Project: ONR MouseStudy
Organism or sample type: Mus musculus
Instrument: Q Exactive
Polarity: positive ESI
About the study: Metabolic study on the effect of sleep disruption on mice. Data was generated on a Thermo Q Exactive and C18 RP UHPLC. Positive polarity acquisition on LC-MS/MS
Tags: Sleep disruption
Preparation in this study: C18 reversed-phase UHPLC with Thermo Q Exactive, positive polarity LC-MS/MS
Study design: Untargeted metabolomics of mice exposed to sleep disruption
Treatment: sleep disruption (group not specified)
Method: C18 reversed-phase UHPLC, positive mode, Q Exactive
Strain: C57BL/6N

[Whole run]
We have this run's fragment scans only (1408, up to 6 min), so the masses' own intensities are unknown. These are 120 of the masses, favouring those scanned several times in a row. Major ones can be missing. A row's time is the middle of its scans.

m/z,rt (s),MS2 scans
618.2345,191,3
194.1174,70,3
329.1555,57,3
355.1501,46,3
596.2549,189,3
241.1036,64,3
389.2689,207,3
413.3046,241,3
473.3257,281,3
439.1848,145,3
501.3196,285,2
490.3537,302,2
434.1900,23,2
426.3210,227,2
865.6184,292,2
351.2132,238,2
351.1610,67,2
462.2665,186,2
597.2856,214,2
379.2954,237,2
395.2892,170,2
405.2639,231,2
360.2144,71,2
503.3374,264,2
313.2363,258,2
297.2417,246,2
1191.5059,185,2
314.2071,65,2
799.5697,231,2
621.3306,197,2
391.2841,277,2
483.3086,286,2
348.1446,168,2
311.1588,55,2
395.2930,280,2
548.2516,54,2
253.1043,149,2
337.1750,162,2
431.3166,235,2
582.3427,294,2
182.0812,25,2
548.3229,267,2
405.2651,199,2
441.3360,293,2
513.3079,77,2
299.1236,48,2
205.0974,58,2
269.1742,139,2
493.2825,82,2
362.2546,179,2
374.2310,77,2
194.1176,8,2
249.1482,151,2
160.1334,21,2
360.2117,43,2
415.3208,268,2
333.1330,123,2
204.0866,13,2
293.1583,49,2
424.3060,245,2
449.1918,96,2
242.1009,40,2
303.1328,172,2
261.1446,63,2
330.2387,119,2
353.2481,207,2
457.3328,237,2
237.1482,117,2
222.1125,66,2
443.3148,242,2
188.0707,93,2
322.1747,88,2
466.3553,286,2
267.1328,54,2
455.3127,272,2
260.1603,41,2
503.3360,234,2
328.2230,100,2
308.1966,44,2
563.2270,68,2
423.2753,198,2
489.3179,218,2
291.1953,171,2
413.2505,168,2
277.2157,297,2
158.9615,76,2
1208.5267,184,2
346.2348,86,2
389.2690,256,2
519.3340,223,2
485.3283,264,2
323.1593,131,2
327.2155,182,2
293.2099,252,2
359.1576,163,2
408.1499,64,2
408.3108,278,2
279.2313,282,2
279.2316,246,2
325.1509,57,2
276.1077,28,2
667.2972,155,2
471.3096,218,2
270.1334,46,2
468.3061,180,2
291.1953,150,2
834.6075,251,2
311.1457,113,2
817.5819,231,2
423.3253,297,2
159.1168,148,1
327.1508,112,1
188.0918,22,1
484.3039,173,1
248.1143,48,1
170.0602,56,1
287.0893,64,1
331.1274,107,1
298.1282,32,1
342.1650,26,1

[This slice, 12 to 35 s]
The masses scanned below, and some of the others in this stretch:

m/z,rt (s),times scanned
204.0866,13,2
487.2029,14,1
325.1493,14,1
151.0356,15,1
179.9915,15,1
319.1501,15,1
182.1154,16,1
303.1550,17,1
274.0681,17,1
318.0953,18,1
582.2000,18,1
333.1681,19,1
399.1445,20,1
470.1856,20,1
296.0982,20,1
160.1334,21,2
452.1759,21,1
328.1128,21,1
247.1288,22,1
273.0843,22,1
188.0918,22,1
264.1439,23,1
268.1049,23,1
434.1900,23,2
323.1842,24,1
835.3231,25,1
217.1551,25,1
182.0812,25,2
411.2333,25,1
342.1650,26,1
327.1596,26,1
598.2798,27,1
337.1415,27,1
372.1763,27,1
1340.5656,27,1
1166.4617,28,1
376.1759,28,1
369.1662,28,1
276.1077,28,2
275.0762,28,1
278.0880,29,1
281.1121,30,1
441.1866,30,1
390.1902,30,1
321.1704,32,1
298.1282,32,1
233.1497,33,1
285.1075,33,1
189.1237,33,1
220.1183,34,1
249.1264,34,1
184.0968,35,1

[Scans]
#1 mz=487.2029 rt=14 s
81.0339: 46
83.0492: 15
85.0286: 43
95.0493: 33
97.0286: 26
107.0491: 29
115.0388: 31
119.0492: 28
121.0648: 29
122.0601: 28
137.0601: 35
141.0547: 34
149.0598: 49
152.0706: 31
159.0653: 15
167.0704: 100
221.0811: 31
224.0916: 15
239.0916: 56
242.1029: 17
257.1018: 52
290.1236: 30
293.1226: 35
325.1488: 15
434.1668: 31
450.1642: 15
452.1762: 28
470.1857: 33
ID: Losses from the precursor: C6H10O5 to 325.1488. By mass alone: 115.0388 C5H7O3+, 85.0286 C4H5O2+, 81.0339 C5H5O+. No confident formula. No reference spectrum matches.

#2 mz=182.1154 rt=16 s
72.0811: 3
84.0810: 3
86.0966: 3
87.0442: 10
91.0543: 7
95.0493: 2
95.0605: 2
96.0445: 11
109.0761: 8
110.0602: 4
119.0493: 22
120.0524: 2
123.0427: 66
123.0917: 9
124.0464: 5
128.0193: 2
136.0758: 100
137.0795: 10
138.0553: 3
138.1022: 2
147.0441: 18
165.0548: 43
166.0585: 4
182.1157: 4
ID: Ion formula probably C8H17NNaO2+. Much of the strong signal is not assigned to this ion.

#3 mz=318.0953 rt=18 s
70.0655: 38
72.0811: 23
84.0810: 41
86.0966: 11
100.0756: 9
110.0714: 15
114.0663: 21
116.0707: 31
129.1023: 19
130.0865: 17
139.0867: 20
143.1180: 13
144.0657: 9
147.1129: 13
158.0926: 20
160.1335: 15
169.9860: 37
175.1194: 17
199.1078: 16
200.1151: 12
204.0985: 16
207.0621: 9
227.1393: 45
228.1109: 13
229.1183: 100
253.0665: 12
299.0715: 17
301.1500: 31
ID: Ion formula probably C11H21KNO7+. This ion alone may not settle the call.

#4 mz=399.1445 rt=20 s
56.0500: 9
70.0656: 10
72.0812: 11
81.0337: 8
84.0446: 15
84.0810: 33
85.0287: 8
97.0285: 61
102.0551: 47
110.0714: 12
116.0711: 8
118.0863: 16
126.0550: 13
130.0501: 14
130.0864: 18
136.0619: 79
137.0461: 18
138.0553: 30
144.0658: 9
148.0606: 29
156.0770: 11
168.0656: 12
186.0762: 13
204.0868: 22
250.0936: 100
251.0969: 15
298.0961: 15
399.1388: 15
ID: [M]+ of C15H23N6O5S; best candidate, uncertain: S-adenosyl-L-methionine, C[S+](CCC(N)C(=O)O)CC1OC(n2cnc3c(N)ncnc32)C(O)C1O.
Peaks:
  298.0961 = C11H16N5O3S+
  250.0936 = C10H12N5O3+
  186.0762 = C8H12NO4+
  168.0656 = C8H10NO3+
  156.0770 = C6H10N3O2+
  148.0606 = C5H10NO4+
  144.0658 = C6H10NO3+
  138.0553 = C7H8NO2+
  137.0461 = C5H5N4O+
  136.0619 = C5H6N5+
  130.0864 = C6H12NO2+
  130.0501 = C5H8NO3+
  126.0550 = C6H8NO2+
  118.0863 = C5H12NO2+
  116.0711 = C5H10NO2+
  110.0714 = C5H8N3+
  102.0551 = C4H8NO2+
  97.0285 = C5H5O2+
  85.0287 = C4H5O2+
  84.0810 = C5H10N+
  84.0446 = C4H6NO+
  81.0337 = C5H5O+
  72.0812 = C4H10N+
  70.0656 = C4H8N+
  56.0500 = C3H6N+
Structure candidates, most likely first:
  S-adenosyl-L-methionine, C[S+](CCC(N)C(=O)O)CC1OC(n2cnc3c(N)ncnc32)C(O)C1O as [M]+: 59%
  CC(C(N)C(=O)[O-])[S+](C)CC1OC(n2cnc3c(N)ncnc32)C(O)C1O as [M]+: 6%
  C[S+](CCC(N)C(=O)O)C(O)C1OC(n2cnc3c(N)ncnc32)CC1O as [M]+: 3%
  something else: 32%

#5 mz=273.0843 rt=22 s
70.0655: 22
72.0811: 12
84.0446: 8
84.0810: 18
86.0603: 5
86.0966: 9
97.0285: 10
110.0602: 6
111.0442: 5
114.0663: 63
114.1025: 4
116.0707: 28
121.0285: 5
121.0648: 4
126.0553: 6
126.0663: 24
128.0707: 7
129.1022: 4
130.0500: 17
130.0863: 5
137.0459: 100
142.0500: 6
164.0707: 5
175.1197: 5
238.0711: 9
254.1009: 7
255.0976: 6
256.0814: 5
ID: Ion formula probably C10H9N8O2+. A better scan would help confirm this.

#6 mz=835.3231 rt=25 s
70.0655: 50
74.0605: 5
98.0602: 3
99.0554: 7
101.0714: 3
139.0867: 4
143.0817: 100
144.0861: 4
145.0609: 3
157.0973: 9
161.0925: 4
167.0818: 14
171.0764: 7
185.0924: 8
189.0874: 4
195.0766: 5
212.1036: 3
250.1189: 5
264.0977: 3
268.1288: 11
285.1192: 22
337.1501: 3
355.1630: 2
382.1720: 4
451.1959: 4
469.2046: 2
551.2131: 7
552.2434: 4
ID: By mass alone: 171.0764 C7H11N2O3+, 99.0554 C4H7N2O+, 70.0655 C4H8N+. No confident formula. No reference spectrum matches.

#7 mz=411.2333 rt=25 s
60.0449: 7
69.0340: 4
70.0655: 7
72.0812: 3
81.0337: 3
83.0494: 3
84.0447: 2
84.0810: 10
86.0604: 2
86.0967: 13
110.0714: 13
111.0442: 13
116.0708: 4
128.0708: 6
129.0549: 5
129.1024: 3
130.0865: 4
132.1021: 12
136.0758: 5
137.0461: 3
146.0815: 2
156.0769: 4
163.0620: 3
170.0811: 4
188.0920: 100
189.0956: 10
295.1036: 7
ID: By mass alone: 129.0549 C6H9O3+, 86.0967 C5H12N+, 84.0810 C5H10N+, 70.0655 C4H8N+, 60.0449 C2H6NO+. Ranked ion formulas (unconfirmed): C17H35N2O9+, score 0.19. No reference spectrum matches.

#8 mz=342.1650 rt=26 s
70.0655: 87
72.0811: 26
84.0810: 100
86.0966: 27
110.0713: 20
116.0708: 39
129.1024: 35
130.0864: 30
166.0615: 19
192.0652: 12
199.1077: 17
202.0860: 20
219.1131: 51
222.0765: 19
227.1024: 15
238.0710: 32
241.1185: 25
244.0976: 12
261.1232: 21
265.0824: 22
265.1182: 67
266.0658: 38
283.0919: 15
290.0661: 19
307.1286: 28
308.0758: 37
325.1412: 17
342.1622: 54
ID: Losses from the precursor: H2O + NH3 to 307.1286, C3H9N to 283.0919. Ranked ion formulas (unconfirmed): C15H24N3O6+, score 0.84. The first would be C15H23N3O6 as [M+H]+. If C15H24N3O6+: fragments: 325.1412 C15H21N2O6+, 307.1286 C15H19N2O5+, 283.0919 C12H15N2O6+, 265.1182 C13H17N2O4+, 265.0824 C12H13N2O5+, 261.1232 C14H17N2O3+, 244.0976 C14H14NO3+, 241.1185 C11H17N2O4+, 238.0710 C11H12NO5+, 227.1024 C10H15N2O4+, 222.0765 C11H12NO4+, 219.1131 C12H15N2O2+, 202.0860 C12H12NO2+, 199.1077 C9H15N2O3+, 192.0652 C10H10NO3+, 166.0615 C7H8N3O2+, 130.0864 C6H12NO2+, 129.1024 C6H13N2O+, 116.0708 C5H10NO2+, 110.0713 C5H8N3+, 86.0966 C5H12N+, 84.0810 C5H10N+, 72.0811 C4H10N+, 70.0655 C4H8N+. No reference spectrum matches.

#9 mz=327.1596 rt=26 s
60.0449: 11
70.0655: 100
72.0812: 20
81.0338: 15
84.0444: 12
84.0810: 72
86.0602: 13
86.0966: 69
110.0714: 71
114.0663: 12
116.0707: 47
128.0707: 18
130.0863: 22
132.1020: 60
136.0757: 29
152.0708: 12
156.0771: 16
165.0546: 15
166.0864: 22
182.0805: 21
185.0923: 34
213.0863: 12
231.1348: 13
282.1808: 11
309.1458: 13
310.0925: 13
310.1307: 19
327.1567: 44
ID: By mass alone: 152.0708 C8H10NO2+, 116.0707 C5H10NO2+, 86.0966 C5H12N+, 86.0602 C4H8NO+, 84.0810 C5H10N+, 84.0444 C4H6NO+, 81.0338 C5H5O+, 72.0812 C4H10N+, 70.0655 C4H8N+, 60.0449 C2H6NO+. No confident formula. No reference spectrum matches.

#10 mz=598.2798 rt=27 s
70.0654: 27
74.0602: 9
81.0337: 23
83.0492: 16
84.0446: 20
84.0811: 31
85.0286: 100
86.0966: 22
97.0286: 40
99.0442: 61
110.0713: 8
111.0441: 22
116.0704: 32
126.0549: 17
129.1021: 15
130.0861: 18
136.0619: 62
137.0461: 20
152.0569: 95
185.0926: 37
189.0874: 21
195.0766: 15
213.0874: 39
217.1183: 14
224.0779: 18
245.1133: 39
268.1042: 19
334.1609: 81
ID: By mass alone: 116.0704 C5H10NO2+, 97.0286 C5H5O2+, 86.0966 C5H12N+, 85.0286 C4H5O2+, 84.0811 C5H10N+, 84.0446 C4H6NO+, 74.0602 C3H8NO+, 70.0654 C4H8N+. No confident formula. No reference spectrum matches.

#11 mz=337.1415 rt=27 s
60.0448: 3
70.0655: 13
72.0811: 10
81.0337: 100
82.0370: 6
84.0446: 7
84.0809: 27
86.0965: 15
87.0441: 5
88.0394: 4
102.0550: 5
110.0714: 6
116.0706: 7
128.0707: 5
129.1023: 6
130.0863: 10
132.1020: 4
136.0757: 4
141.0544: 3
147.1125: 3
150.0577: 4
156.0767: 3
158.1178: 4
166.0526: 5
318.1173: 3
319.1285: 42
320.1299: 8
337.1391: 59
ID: Ion formula probably C16H21N2O6+.
Peaks:
  337.1391 = C16H21N2O6+ precursor
  319.1285 = C16H19N2O5+ loss of H2O
  158.1178 = C8H16NO2+
  136.0757 = C8H10NO+
  130.0863 = C6H12NO2+
  129.1023 = C6H13N2O+
  128.0707 = C6H10NO2+
  116.0706 = C5H10NO2+
  102.0550 = C4H8NO2+
  87.0441 = C4H7O2+
  86.0965 = C5H12N+
  84.0809 = C5H10N+
  84.0446 = C4H6NO+
  81.0337 = C5H5O+
  72.0811 = C4H10N+
  70.0655 = C4H8N+

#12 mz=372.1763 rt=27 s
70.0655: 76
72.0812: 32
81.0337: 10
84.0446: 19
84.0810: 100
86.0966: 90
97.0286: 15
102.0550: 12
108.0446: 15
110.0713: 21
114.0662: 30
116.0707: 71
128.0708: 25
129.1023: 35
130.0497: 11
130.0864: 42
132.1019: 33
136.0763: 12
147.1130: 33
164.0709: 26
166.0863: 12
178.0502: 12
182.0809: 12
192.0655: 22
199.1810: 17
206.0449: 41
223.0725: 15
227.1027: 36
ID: Ranked ion formulas (unconfirmed): C16H26N3O7+, score 0.76. If C16H26N3O7+: peaks explained: 227.1027 C10H15N2O4+, 223.0725 C10H11N2O4+, 199.1810 C11H23N2O+, 192.0655 C10H10NO3+, 182.0809 C9H12NO3+, 178.0502 C9H8NO3+, 166.0863 C9H12NO2+, 164.0709 C9H10NO2+, 136.0763 C8H10NO+, 132.1019 C6H14NO2+, 130.0864 C6H12NO2+, 130.0497 C5H8NO3+, 129.1023 C6H13N2O+, 128.0708 C6H10NO2+, 116.0707 C5H10NO2+, 114.0662 C4H8N3O+, 110.0713 C5H8N3+, 108.0446 C6H6NO+, 102.0550 C4H8NO2+, 97.0286 C5H5O2+, 86.0966 C5H12N+, 84.0810 C5H10N+, 84.0446 C4H6NO+, 81.0337 C5H5O+, 72.0812 C4H10N+, 70.0655 C4H8N+. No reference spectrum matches.

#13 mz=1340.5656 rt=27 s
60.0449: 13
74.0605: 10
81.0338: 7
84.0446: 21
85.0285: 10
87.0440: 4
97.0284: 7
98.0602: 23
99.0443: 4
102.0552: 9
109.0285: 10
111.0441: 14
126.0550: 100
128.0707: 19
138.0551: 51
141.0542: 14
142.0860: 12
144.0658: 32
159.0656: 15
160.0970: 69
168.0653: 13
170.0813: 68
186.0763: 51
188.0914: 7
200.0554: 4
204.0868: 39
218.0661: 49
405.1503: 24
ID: By mass alone: 144.0658 C6H10NO3+, 102.0552 C4H8NO2+, 98.0602 C5H8NO+, 85.0285 C4H5O2+, 84.0446 C4H6NO+, 81.0338 C5H5O+, 74.0605 C3H8NO+, 60.0449 C2H6NO+. No confident formula. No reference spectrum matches.

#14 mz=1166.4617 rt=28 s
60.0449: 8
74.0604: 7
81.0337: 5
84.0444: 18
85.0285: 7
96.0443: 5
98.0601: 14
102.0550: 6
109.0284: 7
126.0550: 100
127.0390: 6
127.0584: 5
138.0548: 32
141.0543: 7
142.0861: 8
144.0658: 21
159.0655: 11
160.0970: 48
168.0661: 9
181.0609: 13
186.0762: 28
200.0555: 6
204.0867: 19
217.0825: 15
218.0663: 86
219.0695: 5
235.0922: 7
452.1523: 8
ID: By mass alone: 168.0661 C8H10NO3+, 144.0658 C6H10NO3+, 102.0550 C4H8NO2+, 85.0285 C4H5O2+, 84.0444 C4H6NO+, 74.0604 C3H8NO+, 60.0449 C2H6NO+. No confident formula. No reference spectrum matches.

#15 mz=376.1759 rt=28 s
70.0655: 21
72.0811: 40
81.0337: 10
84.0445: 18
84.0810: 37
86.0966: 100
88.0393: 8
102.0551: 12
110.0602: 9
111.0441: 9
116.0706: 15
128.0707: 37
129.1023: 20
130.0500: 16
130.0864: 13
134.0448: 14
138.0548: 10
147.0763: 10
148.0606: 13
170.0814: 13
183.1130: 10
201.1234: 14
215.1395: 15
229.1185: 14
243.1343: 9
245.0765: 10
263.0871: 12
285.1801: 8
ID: By mass alone: 147.0763 C5H11N2O3+, 130.0500 C5H8NO3+, 116.0706 C5H10NO2+, 102.0551 C4H8NO2+, 88.0393 C3H6NO2+, 86.0966 C5H12N+, 84.0810 C5H10N+, 84.0445 C4H6NO+, 72.0811 C4H10N+, 70.0655 C4H8N+. No confident formula. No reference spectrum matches.

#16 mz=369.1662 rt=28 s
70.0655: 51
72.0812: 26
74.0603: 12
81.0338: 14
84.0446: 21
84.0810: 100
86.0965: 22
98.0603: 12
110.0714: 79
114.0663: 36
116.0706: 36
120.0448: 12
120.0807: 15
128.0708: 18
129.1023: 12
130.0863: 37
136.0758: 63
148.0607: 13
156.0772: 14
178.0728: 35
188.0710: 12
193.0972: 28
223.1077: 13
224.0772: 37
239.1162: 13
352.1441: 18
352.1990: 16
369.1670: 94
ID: Ion formula probably C18H21N6O3+.
Peaks:
  369.1670 = C18H21N6O3+ precursor
  239.1162 = C13H13N5+•
  224.0772 = C8H10N5O3+
  223.1077 = C11H15N2O3+
  193.0972 = C10H13N2O2+
  188.0710 = C11H10NO2+
  178.0728 = C7H8N5O+
  156.0772 = C6H10N3O2+
  136.0758 = C8H10NO+
  130.0863 = C6H12NO2+
  129.1023 = C6H13N2O+
  128.0708 = C6H10NO2+
  120.0807 = C8H10N+
  120.0448 = C7H6NO+
  116.0706 = C5H10NO2+
  114.0663 = C4H8N3O+
  110.0714 = C5H8N3+
  98.0603 = C5H8NO+
  86.0965 = C5H12N+
  84.0810 = C5H10N+
  84.0446 = C4H6NO+
  81.0338 = C5H5O+
  74.0603 = C3H8NO+
  72.0812 = C4H10N+
  70.0655 = C4H8N+

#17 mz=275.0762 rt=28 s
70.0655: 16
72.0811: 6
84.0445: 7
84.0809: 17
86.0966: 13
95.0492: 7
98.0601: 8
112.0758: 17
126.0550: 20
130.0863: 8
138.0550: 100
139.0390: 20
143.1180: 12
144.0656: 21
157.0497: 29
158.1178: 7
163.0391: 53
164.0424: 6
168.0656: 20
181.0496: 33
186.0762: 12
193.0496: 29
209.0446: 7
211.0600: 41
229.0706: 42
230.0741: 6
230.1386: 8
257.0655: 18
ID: Likely formula C10H12N4O4 ([M+Na]+, ion C10H12N4NaO4+). A better scan would help confirm this.
Peaks:
  257.0655 = C10H10N4NaO3+ loss of H2O
  229.0706 = C9H10N4NaO2+ loss of CH2O2
  211.0600 = C9H8N4NaO+ loss of CH2O2 + H2O
  186.0762 = C8H12NO4+ loss of C2N3Na
  168.0656 = C8H10NO3+
  157.0497 = C7H9O4+
  144.0656 = C6H10NO3+
  139.0390 = C7H7O3+
  138.0550 = C7H8NO2+
  126.0550 = C6H8NO2+
  112.0758 = C6H10NO+
  98.0601 = C5H8NO+
  95.0492 = C6H7O+
  84.0809 = C5H10N+
  84.0445 = C4H6NO+
  72.0811 = C4H10N+
  70.0655 = C4H8N+
Structure candidates for C10H12N4O4 [M+Na]+, most likely first:
  Deoxyinosine, O=c1[nH]cnc2c1ncn2C1CC(O)C(CO)O1: 20%
  something else: 80%

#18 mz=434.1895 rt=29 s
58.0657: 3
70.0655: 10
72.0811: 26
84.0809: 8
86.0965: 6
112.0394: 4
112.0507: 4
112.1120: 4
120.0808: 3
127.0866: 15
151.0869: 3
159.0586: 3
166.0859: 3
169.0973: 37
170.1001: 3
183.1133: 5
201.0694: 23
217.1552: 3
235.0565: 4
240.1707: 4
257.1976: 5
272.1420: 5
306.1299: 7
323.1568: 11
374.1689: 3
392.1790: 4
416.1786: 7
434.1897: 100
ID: Likely formula C17H31N5O4S2 ([M+H]+, ion C17H32N5O4S2+).
Peaks:
  434.1897 = C17H32N5O4S2+ precursor
  416.1786 = C17H30N5O3S2+ loss of H2O
  392.1790 = C15H30N5O3S2+ loss of C2H2O
  374.1689 = C15H28N5O2S2+ loss of C2H4O2
  323.1568 = C12H27N4O2S2+
  306.1299 = C12H24N3O2S2+
  272.1420 = C12H22N3O2S+
  257.1976 = C12H25N4O2+
  240.1707 = C12H22N3O2+
  217.1552 = C10H21N2O3+
  183.1133 = C9H15N2O2+
  169.0973 = C8H13N2O2+
  166.0859 = C9H12NO2+
  159.0586 = C6H11N2OS+
  151.0869 = C8H11N2O+
  127.0866 = C6H11N2O+
  120.0808 = C8H10N+
  112.1120 = C7H14N+
  112.0507 = C4H6N3O+
  112.0394 = C5H6NO2+
  86.0965 = C5H12N+
  84.0809 = C5H10N+
  72.0811 = C4H10N+
  70.0655 = C4H8N+
  58.0657 = C3H8N+

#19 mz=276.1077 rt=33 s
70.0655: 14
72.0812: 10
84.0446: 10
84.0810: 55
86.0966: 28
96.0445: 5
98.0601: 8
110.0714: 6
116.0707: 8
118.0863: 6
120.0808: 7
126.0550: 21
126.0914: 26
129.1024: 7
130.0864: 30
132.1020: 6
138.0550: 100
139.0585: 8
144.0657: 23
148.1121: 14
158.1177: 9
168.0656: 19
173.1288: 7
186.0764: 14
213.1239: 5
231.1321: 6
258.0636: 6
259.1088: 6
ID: Composition C11H18NO7+; not identified further.
Peaks:
  186.0764 = C8H12NO4+ loss of C3H6O3
  168.0656 = C8H10NO3+
  158.1177 = C8H16NO2+
  144.0657 = C6H10NO3+
  138.0550 = C7H8NO2+
  132.1020 = C6H14NO2+
  130.0864 = C6H12NO2+
  126.0914 = C7H12NO+
  126.0550 = C6H8NO2+
  120.0808 = C8H10N+
  118.0863 = C5H12NO2+
  116.0707 = C5H10NO2+
  98.0601 = C5H8NO+
  96.0445 = C5H6NO+
  86.0966 = C5H12N+
  84.0810 = C5H10N+
  84.0446 = C4H6NO+
  72.0812 = C4H10N+
  70.0655 = C4H8N+
Structure candidates, most likely first:
  N-Acetylmuramic Acid, CC(=O)NC1C(O)OC(CO)C(O)C1OC(C)C(=O)O as [M+H-H2O]+: 28%
  CC(O)=NC1C2OCC(O2)C(O)C1OC(C)C(=O)O as [M+H]+: 25%
  C=CC(=O)N(C(C)=O)C1C(O)OC(CO)C(O)C1O as [M+H]+: 23%
  something else: 24%

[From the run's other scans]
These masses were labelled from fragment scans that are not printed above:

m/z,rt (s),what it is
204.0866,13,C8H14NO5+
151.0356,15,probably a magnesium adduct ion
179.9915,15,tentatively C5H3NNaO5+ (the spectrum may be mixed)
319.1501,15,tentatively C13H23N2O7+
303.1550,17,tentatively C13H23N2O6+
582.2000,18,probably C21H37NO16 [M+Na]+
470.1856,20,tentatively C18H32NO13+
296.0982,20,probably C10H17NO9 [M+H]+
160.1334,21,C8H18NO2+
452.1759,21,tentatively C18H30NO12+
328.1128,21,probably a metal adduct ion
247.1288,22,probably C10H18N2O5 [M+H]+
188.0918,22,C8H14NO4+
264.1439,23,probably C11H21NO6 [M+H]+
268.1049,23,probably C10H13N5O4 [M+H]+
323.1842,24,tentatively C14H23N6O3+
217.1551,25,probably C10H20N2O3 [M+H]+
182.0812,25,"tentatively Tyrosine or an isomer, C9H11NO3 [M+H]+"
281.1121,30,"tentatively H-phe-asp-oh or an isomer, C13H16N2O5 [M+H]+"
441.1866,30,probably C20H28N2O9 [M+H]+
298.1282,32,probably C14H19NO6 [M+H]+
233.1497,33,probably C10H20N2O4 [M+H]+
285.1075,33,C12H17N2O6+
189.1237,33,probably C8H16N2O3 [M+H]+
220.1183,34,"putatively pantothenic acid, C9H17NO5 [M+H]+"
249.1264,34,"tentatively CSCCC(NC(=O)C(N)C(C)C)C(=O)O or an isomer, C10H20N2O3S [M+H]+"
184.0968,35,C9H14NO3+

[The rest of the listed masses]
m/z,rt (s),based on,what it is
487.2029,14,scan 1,unlabelled
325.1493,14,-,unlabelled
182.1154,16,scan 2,tentatively C8H17NNaO2+ (the spectrum may be mixed)
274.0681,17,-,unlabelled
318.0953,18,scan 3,tentatively C11H21KNO7+
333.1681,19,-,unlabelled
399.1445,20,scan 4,"tentatively S-adenosyl-L-methionine, C15H23N6O5S [M]+"
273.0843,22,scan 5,tentatively C10H9N8O2+
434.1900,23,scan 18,probably C17H31N5O4S2 [M+H]+
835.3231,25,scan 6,unlabelled
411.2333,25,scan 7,unlabelled
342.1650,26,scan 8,unlabelled
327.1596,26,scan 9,unlabelled
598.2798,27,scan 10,unlabelled
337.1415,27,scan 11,tentatively C16H21N2O6+
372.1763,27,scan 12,unlabelled
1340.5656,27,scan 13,unlabelled
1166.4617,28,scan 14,unlabelled
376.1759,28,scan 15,unlabelled
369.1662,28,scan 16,tentatively C18H21N6O3+
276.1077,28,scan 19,C11H18NO7+
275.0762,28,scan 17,probably C10H12N4O4 [M+Na]+
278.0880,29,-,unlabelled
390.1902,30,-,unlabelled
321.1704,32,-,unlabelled